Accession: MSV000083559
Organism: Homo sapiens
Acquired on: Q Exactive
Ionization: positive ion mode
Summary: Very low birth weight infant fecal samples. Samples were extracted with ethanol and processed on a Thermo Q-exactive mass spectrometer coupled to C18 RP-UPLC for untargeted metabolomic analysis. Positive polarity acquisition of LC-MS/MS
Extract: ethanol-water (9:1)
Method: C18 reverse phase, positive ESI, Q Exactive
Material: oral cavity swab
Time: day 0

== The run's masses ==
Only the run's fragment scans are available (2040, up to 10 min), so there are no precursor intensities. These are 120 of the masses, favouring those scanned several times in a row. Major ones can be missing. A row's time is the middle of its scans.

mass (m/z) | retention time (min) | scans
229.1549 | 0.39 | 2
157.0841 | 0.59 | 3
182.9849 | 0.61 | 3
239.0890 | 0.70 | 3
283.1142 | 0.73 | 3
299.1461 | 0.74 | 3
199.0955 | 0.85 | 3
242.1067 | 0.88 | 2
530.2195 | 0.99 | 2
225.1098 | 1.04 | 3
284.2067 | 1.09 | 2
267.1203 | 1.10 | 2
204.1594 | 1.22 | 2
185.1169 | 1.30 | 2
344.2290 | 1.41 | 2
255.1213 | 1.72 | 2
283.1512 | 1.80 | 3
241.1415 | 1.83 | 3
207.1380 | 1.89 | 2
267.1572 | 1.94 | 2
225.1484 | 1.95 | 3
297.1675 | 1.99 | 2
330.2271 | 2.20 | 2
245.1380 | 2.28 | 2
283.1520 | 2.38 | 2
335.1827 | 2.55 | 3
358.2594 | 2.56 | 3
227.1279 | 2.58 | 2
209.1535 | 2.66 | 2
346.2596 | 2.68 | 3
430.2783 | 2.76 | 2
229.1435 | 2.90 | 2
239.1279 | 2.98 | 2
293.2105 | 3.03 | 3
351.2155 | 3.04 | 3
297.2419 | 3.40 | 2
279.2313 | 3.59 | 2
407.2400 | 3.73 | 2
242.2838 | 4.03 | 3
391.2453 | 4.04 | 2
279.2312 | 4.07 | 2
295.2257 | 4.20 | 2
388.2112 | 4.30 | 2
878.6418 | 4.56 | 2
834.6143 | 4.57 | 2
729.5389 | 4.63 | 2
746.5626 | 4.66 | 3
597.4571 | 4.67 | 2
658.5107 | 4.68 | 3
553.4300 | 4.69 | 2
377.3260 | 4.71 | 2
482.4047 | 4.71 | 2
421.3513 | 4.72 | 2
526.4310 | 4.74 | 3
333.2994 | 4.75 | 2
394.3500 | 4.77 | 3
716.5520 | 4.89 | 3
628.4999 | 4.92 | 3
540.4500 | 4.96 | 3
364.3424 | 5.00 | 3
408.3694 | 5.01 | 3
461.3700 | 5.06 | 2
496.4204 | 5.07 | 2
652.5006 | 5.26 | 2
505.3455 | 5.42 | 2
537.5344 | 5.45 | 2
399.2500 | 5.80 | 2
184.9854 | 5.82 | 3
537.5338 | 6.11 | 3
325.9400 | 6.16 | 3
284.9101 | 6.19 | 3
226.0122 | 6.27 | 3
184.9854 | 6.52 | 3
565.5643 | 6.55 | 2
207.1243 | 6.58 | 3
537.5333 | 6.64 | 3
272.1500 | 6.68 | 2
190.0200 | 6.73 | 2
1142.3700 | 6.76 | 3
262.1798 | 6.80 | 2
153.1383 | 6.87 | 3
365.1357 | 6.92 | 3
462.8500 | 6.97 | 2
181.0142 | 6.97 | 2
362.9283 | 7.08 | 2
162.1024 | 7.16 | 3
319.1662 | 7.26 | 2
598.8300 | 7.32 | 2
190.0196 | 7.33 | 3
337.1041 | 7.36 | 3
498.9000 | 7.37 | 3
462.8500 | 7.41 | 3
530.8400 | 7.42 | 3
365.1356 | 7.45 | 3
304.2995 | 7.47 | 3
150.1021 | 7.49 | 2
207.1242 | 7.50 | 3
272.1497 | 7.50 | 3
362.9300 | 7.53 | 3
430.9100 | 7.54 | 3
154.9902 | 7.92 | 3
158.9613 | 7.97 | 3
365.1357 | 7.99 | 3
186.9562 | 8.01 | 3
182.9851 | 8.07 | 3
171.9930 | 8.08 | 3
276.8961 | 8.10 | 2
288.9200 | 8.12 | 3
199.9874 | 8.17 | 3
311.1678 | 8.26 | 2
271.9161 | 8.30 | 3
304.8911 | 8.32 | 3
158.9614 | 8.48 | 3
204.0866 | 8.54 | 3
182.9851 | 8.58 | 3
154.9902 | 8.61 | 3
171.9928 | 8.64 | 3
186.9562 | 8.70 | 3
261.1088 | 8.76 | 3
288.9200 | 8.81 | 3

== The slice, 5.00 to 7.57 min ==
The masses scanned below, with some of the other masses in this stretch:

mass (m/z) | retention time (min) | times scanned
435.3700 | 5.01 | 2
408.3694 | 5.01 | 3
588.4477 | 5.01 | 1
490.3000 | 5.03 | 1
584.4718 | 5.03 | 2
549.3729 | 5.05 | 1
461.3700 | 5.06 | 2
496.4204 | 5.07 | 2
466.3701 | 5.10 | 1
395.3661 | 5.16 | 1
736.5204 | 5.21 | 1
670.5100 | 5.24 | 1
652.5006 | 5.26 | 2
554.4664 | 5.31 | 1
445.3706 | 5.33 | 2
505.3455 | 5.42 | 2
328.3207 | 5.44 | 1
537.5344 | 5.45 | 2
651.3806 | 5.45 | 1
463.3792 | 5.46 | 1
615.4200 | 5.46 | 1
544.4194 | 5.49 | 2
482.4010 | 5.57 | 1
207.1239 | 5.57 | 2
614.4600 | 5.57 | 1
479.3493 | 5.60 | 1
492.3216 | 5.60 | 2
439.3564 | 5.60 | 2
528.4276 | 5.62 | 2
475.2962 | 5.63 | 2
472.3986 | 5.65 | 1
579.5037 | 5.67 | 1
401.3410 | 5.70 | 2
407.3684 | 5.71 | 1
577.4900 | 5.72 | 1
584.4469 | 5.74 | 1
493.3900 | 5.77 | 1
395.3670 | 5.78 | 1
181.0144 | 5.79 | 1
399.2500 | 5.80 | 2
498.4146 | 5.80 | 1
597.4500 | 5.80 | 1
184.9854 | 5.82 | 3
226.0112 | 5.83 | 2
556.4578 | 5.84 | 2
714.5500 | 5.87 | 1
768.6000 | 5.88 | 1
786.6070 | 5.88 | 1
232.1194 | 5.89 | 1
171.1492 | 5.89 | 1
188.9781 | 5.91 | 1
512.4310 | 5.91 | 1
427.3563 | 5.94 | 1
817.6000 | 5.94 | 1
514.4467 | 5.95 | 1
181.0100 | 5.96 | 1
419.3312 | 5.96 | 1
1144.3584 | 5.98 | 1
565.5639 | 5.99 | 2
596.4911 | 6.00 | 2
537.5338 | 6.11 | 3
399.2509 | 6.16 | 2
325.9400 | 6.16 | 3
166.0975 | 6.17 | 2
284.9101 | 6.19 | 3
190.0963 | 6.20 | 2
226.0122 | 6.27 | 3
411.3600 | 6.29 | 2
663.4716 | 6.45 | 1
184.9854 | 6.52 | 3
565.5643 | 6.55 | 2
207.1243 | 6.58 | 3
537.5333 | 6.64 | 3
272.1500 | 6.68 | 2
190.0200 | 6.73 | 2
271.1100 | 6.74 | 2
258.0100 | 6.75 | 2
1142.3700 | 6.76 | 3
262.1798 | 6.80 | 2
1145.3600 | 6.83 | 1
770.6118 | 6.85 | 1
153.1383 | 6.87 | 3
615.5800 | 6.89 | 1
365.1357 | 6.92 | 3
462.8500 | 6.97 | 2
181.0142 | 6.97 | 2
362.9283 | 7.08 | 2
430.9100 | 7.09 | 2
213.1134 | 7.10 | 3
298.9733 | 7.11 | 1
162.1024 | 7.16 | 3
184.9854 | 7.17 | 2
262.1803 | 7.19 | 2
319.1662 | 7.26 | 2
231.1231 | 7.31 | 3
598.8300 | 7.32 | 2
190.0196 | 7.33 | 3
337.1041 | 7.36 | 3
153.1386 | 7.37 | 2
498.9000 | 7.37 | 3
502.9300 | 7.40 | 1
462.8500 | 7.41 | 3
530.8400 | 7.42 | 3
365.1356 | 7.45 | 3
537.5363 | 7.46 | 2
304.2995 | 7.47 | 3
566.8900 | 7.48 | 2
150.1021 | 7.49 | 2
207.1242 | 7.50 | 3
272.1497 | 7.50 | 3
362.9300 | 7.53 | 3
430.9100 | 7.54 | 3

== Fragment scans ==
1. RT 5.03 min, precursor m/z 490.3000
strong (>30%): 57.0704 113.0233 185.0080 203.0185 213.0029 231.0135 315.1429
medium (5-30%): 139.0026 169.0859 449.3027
Likely formula C24H40O9 ([M+NH4]+, ion C24H44NO9+). Estimated probability 0.97. Class: Carboxylic acids and derivatives.
Peaks:
- 315.1429 C15H23O7+
- 231.0135 C8H7O8+
- 213.0029 C8H5O7+
- 203.0185 C7H7O7+
- 185.0080 C7H5O6+
- 169.0859 C9H13O3+
- 113.0233 C5H5O3+
- 57.0704 C4H9+

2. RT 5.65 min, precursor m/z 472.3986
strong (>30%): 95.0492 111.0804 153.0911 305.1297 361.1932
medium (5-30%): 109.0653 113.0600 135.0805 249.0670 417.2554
Tentative composition C27H54NO5+. Estimated probability 0.51.
Peaks:
- 153.0911 C9H13O2+
- 135.0805 C9H11O+
- 113.0600 C6H9O2+
- 111.0804 C7H11O+
- 109.0653 C7H9O+
- 95.0492 C6H7O+

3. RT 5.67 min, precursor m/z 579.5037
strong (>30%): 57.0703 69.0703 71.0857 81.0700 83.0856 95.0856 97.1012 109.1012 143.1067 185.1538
Small ions: 109.1012 C8H13+, 97.1012 C7H13+, 95.0856 C7H11+, 83.0856 C6H11+, 81.0700 C6H9+, 71.0857 C5H11+, 69.0703 C5H9+, 57.0703 C4H9+.

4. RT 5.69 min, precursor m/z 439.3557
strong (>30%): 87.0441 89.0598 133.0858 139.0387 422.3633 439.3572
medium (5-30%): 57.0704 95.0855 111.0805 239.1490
The ion is C30H47O2+. A better scan would help confirm this. Estimated probability 0.97.
Peaks:
- 439.3572 C30H47O2+ precursor
- 111.0805 C7H11O+
- 95.0855 C7H11+
- 87.0441 C4H7O2+
- 57.0704 C4H9+

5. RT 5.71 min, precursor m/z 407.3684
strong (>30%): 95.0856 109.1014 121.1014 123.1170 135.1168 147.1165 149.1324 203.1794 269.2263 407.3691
The ion is C30H47+. Estimated probability 0.97.
Peaks:
- 407.3691 C30H47+ precursor
- 269.2263 C20H29+
- 203.1794 C15H23+
- 149.1324 C11H17+
- 147.1165 C11H15+
- 135.1168 C10H15+
- 123.1170 C9H15+
- 121.1014 C9H13+
- 109.1014 C8H13+
- 95.0856 C7H11+

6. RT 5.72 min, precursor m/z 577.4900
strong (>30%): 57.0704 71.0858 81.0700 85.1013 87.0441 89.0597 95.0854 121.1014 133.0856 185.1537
Small ions: 121.1014 C9H13+, 95.0854 C7H11+, 89.0597 C4H9O2+, 87.0441 C4H7O2+, 85.1013 C6H13+, 81.0700 C6H9+, 71.0858 C5H11+, 57.0704 C4H9+.

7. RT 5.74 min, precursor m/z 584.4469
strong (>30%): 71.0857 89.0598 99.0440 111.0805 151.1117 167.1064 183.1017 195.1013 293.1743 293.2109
Tentative composition C33H62NO7+. Estimated probability 0.54.
Peaks:
- 293.2109 C18H29O3+
- 293.1743 C17H25O4+
- 195.1013 C11H15O3+
- 183.1017 C10H15O3+
- 167.1064 C10H15O2+
- 151.1117 C10H15O+
- 111.0805 C7H11O+
- 99.0440 C5H7O2+
- 71.0857 C5H11+

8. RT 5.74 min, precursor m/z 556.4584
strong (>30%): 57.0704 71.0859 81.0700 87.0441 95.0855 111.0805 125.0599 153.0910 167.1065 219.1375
Likely formula C32H58O6 ([M+NH4]+, ion C32H62NO6+). A better scan would help confirm this. Estimated probability 0.77.
Peaks:
- 219.1375 C14H19O2+
- 167.1065 C10H15O2+
- 153.0910 C9H13O2+
- 125.0599 C7H9O2+
- 111.0805 C7H11O+
- 95.0855 C7H11+
- 87.0441 C4H7O2+
- 81.0700 C6H9+
- 71.0859 C5H11+
- 57.0704 C4H9+

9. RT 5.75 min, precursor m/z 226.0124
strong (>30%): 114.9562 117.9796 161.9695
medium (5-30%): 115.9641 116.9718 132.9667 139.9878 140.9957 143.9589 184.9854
Likely inorganic or metal-containing ion. Estimated probability 0.80.

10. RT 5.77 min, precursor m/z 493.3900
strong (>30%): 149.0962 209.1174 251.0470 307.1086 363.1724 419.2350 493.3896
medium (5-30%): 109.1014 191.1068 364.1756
Small ions: 109.1014 C8H13+.

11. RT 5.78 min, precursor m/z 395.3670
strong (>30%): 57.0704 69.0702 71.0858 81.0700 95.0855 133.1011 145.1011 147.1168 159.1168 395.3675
Likely formula C29H50O2 ([M+H-2H2O]+, ion C29H47+). Estimated probability 0.86. Class: Steroids and steroid derivatives.
Peaks:
- 395.3675 C29H47+ precursor
- 159.1168 C12H15+
- 147.1168 C11H15+
- 145.1011 C11H13+
- 133.1011 C10H13+
- 95.0855 C7H11+
- 81.0700 C6H9+
- 71.0858 C5H11+
- 69.0702 C5H9+
- 57.0704 C4H9+

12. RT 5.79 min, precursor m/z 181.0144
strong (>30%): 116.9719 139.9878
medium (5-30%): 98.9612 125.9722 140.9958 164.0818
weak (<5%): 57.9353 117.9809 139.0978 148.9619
Likely inorganic or metal-containing ion. Estimated probability 0.80.

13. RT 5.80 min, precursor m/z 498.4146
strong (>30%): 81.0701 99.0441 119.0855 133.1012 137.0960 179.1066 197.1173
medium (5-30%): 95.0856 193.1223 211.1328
Tentative composition C29H56NO5+. This ion alone may not settle the call. Estimated probability 0.74.
Peaks:
- 211.1328 C12H19O3+
- 197.1173 C11H17O3+
- 193.1223 C12H17O2+
- 179.1066 C11H15O2+
- 137.0960 C9H13O+
- 133.1012 C10H13+
- 119.0855 C9H11+
- 99.0441 C5H7O2+
- 95.0856 C7H11+
- 81.0701 C6H9+

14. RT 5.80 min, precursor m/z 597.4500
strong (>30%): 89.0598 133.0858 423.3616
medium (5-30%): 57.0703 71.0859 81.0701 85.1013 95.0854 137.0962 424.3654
Small ions: 95.0854 C7H11+, 89.0598 C4H9O2+, 85.1013 C6H13+, 81.0701 C6H9+, 71.0859 C5H11+, 57.0703 C4H9+.

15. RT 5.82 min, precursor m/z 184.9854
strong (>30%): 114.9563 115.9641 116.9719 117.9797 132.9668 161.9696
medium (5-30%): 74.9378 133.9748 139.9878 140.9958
Likely inorganic or metal-containing ion. Estimated probability 0.80.

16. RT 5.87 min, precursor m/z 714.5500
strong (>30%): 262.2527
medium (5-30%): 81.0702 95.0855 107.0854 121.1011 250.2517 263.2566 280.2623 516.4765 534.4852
A weak lead: HexCer 34:2;O3, C40H75NO9, [M+H]+. Estimated probability 0.65.
Peaks:
- 534.4852 C34H64NO3+
- 516.4765 C34H62NO2+
- 280.2623 C18H34NO+
- 262.2527 C18H32N+
- 250.2517 C17H32N+
- 121.1011 C9H13+
- 107.0854 C8H11+
- 95.0855 C7H11+
- 81.0702 C6H9+

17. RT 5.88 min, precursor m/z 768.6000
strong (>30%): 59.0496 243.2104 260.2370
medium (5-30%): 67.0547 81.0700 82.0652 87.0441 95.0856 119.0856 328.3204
A weak lead: HexCer 38:3;O3, C44H81NO9, [M+H]+. Estimated probability 0.86.
Peaks:
- 328.3204 C20H42NO2+
- 260.2370 C18H30N+
- 243.2104 C18H27+
- 119.0856 C9H11+
- 95.0856 C7H11+
- 87.0441 C4H7O2+
- 82.0652 C5H8N+
- 81.0700 C6H9+
- 67.0547 C5H7+
- 59.0496 C3H7O+

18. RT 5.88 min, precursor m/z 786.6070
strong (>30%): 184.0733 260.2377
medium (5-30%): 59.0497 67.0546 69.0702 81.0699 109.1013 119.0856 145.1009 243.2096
Small ions: 145.1009 C11H13+, 119.0856 C9H11+, 109.1013 C8H13+, 81.0699 C6H9+, 69.0702 C5H9+, 67.0546 C5H7+, 59.0497 C3H7O+.

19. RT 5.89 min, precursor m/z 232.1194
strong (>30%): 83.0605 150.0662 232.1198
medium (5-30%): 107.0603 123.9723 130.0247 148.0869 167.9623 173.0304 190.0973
Likely formula C11H13N5O ([M+H]+, ion C11H14N5O+). Estimated probability 0.84.
Peaks:
- 232.1198 C11H14N5O+ precursor
- 190.0973 C10H12N3O+ (loss of CH2N2)
- 150.0662 C7H8N3O+ (loss of C4H6N2)
- 148.0869 C8H10N3+ (loss of C3H4N2O)
- 107.0603 C6H7N2+
- 83.0605 C4H7N2+

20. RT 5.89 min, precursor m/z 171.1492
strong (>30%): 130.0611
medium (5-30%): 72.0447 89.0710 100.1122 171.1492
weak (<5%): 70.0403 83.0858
Likely formula C9H18N2O ([M+H]+, ion C9H19N2O+). Much of the strong signal is not assigned to this ion.

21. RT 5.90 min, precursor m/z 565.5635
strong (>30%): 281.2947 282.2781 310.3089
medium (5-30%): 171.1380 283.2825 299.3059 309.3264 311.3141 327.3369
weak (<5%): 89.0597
Likely N-[2-(hexadecanoylamino)ethyl]octadecanamide, CCCCCCCCCCCCCCCCCC(=O)NCCNC(=O)CCCCCCCCCCCCCCC or a close isomer (C36H72N2O2, [M+H]+). Estimated probability 0.73. Class: Fatty Acyls.
Peaks:
- 327.3369 C20H43N2O+
- 310.3089 C20H40NO+
- 309.3264 C20H41N2+
- 299.3059 C18H39N2O+
- 282.2781 C18H36NO+
- 281.2947 C18H37N2+
- 171.1380 C10H19O2+

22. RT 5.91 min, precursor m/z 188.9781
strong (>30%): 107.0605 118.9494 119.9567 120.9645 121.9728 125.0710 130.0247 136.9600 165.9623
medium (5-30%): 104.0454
Likely inorganic or metal-containing ion. A better scan would help confirm this. Estimated probability 0.78.

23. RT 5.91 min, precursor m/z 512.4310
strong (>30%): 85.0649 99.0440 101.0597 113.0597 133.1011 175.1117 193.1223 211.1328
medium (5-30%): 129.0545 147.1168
Likely formula C30H54O5 ([M+NH4]+, ion C30H58NO5+). Estimated probability 0.77.
Peaks:
- 211.1328 C12H19O3+
- 193.1223 C12H17O2+
- 175.1117 C12H15O+
- 147.1168 C11H15+
- 133.1011 C10H13+
- 129.0545 C6H9O3+
- 113.0597 C6H9O2+
- 101.0597 C5H9O2+
- 99.0440 C5H7O2+
- 85.0649 C5H9O+

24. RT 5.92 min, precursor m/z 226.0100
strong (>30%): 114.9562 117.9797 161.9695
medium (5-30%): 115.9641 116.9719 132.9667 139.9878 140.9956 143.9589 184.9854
Likely inorganic or metal-containing ion. Estimated probability 0.80.

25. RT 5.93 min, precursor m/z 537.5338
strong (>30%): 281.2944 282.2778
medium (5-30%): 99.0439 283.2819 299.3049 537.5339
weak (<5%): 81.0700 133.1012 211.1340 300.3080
[M+H]+ of C34H68N2O2; a weak lead is N-[2-(hexadecanoylamino)ethyl]hexadecanamide, CCCCCCCCCCCCCCCC(=O)NCCNC(=O)CCCCCCCCCCCCCCC or something close to it. Estimated probability 0.67. Class: Fatty Acyls.
Peaks:
- 537.5339 C34H69N2O2+ precursor
- 299.3049 C18H39N2O+
- 282.2778 C18H36NO+
- 281.2944 C18H37N2+
- 99.0439 C5H7O2+

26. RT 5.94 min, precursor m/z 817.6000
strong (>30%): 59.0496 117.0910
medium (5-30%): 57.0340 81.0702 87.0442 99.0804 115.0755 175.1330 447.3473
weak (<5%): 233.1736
Small ions: 87.0442 C4H7O2+, 81.0702 C6H9+, 59.0496 C3H7O+, 57.0340 C3H5O+.

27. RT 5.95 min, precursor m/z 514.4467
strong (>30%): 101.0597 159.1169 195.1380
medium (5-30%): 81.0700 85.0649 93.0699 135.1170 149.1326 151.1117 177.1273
Tentative formulas, best first: C30H60NO5+ 0.77. Under C30H60NO5+: assigned product ions: 195.1380 C12H19O2+, 177.1273 C12H17O+, 159.1169 C12H15+, 151.1117 C10H15O+, 149.1326 C11H17+, 135.1170 C10H15+, 101.0597 C5H9O2+, 93.0699 C7H9+, 85.0649 C5H9O+, 81.0700 C6H9+.

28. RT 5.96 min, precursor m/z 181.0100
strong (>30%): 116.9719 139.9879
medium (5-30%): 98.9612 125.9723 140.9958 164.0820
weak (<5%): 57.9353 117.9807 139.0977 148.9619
Likely inorganic or metal-containing ion. A better scan would help confirm this. Estimated probability 0.78.

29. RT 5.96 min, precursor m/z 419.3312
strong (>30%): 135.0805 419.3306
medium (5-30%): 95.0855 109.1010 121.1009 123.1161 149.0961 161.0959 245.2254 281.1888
Tentative composition C30H43O+. Estimated probability 0.61.
Peaks:
- 419.3306 C30H43O+ precursor
- 281.1888 C20H25O+
- 245.2254 C18H29+
- 161.0959 C11H13O+
- 149.0961 C10H13O+
- 135.0805 C9H11O+
- 123.1161 C9H15+
- 121.1009 C9H13+
- 109.1010 C8H13+
- 95.0855 C7H11+

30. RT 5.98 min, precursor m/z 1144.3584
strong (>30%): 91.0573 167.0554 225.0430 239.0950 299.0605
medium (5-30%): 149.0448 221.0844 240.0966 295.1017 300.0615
Likely siloxane background ion. Estimated probability 0.95.

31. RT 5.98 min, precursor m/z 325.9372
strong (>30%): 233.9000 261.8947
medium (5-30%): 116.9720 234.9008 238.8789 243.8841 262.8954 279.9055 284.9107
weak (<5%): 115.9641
Likely inorganic or metal-containing ion. Estimated probability 0.80.

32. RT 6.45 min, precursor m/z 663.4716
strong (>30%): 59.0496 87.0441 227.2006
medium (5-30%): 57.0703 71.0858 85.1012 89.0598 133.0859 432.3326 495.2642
Small ions: 89.0598 C4H9O2+, 87.0441 C4H7O2+, 85.1012 C6H13+, 71.0858 C5H11+, 59.0496 C3H7O+, 57.0703 C4H9+.

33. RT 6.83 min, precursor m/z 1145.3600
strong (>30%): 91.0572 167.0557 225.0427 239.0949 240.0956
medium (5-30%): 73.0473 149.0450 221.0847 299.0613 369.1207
Likely siloxane background ion. Estimated probability 0.95.

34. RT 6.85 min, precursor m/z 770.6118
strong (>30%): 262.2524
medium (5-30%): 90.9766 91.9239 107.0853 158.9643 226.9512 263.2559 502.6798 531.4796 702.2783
[M+H]+ of HexCer 38:2;O3, C44H83NO9. A better scan would help confirm this. Estimated probability 0.91.
Peaks:
- 531.4796 C35H63O3+
- 262.2524 C18H32N+
- 107.0853 C8H11+

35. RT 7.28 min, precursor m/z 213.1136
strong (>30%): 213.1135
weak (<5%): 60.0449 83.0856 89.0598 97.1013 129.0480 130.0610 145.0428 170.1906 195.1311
Tentative composition C12H13N4+. This ion alone may not settle the call.

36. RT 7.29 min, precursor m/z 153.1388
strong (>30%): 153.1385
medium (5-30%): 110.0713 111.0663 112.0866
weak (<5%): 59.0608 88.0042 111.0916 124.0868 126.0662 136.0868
Tentative composition C9H17N2+. A better scan would help confirm this.

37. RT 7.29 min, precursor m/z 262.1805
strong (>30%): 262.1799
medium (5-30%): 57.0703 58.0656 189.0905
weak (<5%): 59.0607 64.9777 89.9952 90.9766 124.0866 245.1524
Tentative composition C16H24NO2+. A better scan would help confirm this. Estimated probability 0.77.
Peaks:
- 262.1799 C16H24NO2+ precursor
- 245.1524 C16H21O2+ (loss of NH3)
- 189.0905 C12H13O2+ (loss of C4H11N)
- 58.0656 C3H8N+
- 57.0703 C4H9+

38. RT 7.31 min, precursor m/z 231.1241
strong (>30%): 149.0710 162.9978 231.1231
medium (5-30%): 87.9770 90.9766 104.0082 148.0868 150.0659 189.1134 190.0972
Tentative composition C12H15N4O+. The call may need more than this one scan. Estimated probability 0.83.
Peaks:
- 231.1231 C12H15N4O+ precursor
- 190.0972 C10H12N3O+ (loss of C2H3N)
- 189.1134 C10H13N4+ (loss of C2H2O)
- 150.0659 C7H8N3O+ (loss of C5H7N)
- 149.0710 C8H9N2O+ (loss of C4H6N2)
- 148.0868 C8H10N3+ (loss of C4H5NO)

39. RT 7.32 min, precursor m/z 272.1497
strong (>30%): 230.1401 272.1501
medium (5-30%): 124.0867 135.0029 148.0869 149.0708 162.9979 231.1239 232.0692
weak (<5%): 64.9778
Losses from the precursor: C2H2O to 230.1401. Small ions: 124.0867 C6H10N3+.

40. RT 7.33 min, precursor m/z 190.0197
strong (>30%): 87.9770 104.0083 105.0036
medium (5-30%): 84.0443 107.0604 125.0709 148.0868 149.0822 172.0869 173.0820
Unassigned.

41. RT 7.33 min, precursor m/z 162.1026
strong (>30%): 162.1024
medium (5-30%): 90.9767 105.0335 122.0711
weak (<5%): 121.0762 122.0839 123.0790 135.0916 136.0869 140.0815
Likely formula C9H11N3 ([M+H]+, ion C9H12N3+). Estimated probability 0.90.
Peaks:
- 162.1024 C9H12N3+ precursor
- 136.0869 C7H10N3+ (loss of C2H2)
- 135.0916 C8H11N2+ (loss of HCN)
- 123.0790 C6H9N3+•
- 122.0839 C7H10N2+•
- 122.0711 C6H8N3+ (loss of C3H4)
- 121.0762 C7H9N2+ (loss of C2H3N)

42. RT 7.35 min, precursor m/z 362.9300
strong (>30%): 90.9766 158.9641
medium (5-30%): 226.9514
Likely salt cluster ion. Estimated probability 0.97.

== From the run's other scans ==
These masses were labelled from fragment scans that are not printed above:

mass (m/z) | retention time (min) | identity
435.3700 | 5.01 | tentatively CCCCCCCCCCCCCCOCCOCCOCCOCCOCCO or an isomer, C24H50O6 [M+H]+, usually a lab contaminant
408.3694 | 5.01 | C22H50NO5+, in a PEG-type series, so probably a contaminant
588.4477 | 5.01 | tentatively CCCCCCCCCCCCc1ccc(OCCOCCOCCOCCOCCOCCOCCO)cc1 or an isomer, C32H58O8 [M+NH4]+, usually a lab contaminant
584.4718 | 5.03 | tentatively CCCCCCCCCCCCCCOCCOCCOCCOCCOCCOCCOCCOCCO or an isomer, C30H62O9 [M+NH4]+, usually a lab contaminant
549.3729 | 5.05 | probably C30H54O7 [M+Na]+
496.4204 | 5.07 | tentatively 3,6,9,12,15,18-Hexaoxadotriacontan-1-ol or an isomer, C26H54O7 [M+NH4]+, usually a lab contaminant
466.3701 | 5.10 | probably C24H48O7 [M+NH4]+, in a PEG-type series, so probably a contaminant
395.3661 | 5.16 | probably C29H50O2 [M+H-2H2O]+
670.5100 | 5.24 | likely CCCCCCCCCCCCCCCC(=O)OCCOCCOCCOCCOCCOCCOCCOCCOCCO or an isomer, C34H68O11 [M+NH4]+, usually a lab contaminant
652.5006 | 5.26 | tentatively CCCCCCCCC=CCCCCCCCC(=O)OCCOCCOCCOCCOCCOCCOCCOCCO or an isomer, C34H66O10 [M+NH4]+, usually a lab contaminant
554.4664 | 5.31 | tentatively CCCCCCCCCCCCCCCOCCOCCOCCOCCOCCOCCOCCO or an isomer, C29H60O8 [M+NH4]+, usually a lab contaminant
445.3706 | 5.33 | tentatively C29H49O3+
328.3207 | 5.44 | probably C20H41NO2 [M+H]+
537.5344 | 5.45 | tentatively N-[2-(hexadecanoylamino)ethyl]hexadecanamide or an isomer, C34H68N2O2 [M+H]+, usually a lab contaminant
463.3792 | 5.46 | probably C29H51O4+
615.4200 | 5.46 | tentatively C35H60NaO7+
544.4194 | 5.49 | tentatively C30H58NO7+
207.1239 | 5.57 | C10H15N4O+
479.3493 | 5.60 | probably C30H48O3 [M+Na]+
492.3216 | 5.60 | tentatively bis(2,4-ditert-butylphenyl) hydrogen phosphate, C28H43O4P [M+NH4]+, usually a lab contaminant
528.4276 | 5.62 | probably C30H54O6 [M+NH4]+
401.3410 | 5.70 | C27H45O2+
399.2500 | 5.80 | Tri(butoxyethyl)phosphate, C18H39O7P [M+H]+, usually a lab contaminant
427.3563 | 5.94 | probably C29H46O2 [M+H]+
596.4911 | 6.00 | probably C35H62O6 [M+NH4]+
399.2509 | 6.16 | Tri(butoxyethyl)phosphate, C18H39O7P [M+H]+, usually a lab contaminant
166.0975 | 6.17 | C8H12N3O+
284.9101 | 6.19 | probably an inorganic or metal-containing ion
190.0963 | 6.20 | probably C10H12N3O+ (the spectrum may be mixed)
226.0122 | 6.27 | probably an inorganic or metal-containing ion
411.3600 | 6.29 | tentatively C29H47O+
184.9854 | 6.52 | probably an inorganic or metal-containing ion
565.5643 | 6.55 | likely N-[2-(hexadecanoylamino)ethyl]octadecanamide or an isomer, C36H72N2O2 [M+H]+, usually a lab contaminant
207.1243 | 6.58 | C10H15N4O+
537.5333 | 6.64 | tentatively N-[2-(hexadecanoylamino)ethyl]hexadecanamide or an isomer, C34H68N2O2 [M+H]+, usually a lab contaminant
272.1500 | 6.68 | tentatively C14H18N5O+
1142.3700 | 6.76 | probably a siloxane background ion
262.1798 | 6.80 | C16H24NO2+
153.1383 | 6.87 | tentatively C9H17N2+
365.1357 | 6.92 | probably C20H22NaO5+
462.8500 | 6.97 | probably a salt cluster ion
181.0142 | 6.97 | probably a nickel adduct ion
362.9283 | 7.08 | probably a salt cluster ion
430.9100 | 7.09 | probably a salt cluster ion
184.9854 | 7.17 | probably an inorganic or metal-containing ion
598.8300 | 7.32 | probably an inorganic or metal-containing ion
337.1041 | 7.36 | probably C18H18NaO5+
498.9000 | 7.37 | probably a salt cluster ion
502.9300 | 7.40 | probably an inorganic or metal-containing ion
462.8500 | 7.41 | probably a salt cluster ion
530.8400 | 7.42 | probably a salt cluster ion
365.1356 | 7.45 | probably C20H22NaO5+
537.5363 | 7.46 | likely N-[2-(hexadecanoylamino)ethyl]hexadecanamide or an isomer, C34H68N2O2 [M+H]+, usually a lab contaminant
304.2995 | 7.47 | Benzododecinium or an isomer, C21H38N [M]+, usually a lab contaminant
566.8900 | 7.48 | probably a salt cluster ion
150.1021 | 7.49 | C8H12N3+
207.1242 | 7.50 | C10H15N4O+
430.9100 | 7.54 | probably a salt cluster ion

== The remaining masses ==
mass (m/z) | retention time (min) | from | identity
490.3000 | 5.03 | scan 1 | probably C24H40O9 [M+NH4]+
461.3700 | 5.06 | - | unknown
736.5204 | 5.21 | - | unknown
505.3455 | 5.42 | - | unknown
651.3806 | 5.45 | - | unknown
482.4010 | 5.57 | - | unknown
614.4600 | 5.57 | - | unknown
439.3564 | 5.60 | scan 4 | probably C30H47O2+
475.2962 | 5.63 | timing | probably [M+H]+ of the molecule that gives 492.3216 (C28H43O4P), usually a lab contaminant
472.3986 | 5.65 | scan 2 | tentatively C27H54NO5+
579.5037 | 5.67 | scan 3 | unknown
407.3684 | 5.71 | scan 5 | C30H47+
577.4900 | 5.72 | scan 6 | unknown
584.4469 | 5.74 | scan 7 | tentatively C33H62NO7+
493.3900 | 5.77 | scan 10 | unknown
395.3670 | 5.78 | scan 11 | probably C29H50O2 [M+H-2H2O]+
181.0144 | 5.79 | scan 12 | probably an inorganic or metal-containing ion
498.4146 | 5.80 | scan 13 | tentatively C29H56NO5+
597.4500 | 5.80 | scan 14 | unknown
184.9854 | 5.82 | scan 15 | probably an inorganic or metal-containing ion
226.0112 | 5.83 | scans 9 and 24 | probably an inorganic or metal-containing ion
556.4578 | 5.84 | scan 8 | probably C32H58O6 [M+NH4]+
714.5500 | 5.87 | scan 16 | tentatively HexCer 34:2;O3, C40H75NO9 [M+H]+
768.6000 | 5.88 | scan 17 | tentatively HexCer 38:3;O3, C44H81NO9 [M+H]+
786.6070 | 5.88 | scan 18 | unknown
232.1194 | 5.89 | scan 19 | probably C11H13N5O [M+H]+
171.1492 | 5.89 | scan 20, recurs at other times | probably C9H18N2O [M+H]+ (the spectrum may be mixed) (perhaps background, or a peak's tail)
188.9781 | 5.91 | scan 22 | probably an inorganic or metal-containing ion
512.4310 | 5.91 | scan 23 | probably C30H54O5 [M+NH4]+
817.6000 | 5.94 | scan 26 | unknown
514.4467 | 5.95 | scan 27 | unknown
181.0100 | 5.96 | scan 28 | probably an inorganic or metal-containing ion
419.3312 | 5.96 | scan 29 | tentatively C30H43O+
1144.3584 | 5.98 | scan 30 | probably a siloxane background ion
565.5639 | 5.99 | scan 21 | likely N-[2-(hexadecanoylamino)ethyl]octadecanamide or an isomer, C36H72N2O2 [M+H]+, usually a lab contaminant
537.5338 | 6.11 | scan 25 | tentatively N-[2-(hexadecanoylamino)ethyl]hexadecanamide or an isomer, C34H68N2O2 [M+H]+, usually a lab contaminant
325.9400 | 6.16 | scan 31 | probably an inorganic or metal-containing ion
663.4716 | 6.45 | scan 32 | unknown
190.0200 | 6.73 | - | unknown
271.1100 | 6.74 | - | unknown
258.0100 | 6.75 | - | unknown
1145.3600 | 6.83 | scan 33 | probably a siloxane background ion
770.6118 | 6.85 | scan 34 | likely HexCer 38:2;O3, C44H83NO9 [M+H]+
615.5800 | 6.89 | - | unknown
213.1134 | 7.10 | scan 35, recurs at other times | tentatively C12H13N4+ (perhaps background, or a peak's tail)
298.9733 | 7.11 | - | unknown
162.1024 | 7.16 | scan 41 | probably C9H11N3 [M+H]+
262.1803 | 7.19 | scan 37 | tentatively C16H24NO2+
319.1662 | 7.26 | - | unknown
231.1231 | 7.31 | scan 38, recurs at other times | tentatively C12H15N4O+ (perhaps background, or a peak's tail)
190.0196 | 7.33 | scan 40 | unknown
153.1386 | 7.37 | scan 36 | tentatively C9H17N2+
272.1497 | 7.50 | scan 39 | unknown
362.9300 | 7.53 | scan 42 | probably a salt cluster ion

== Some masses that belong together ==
- At 5.60 min, 2 masses probably come from one molecule, tentatively bis(2,4-ditert-butylphenyl) hydrogen phosphate (C28H43O4P), usually a lab contaminant: 492.3216 [M+NH4]+ and 475.2962 [M+H]+.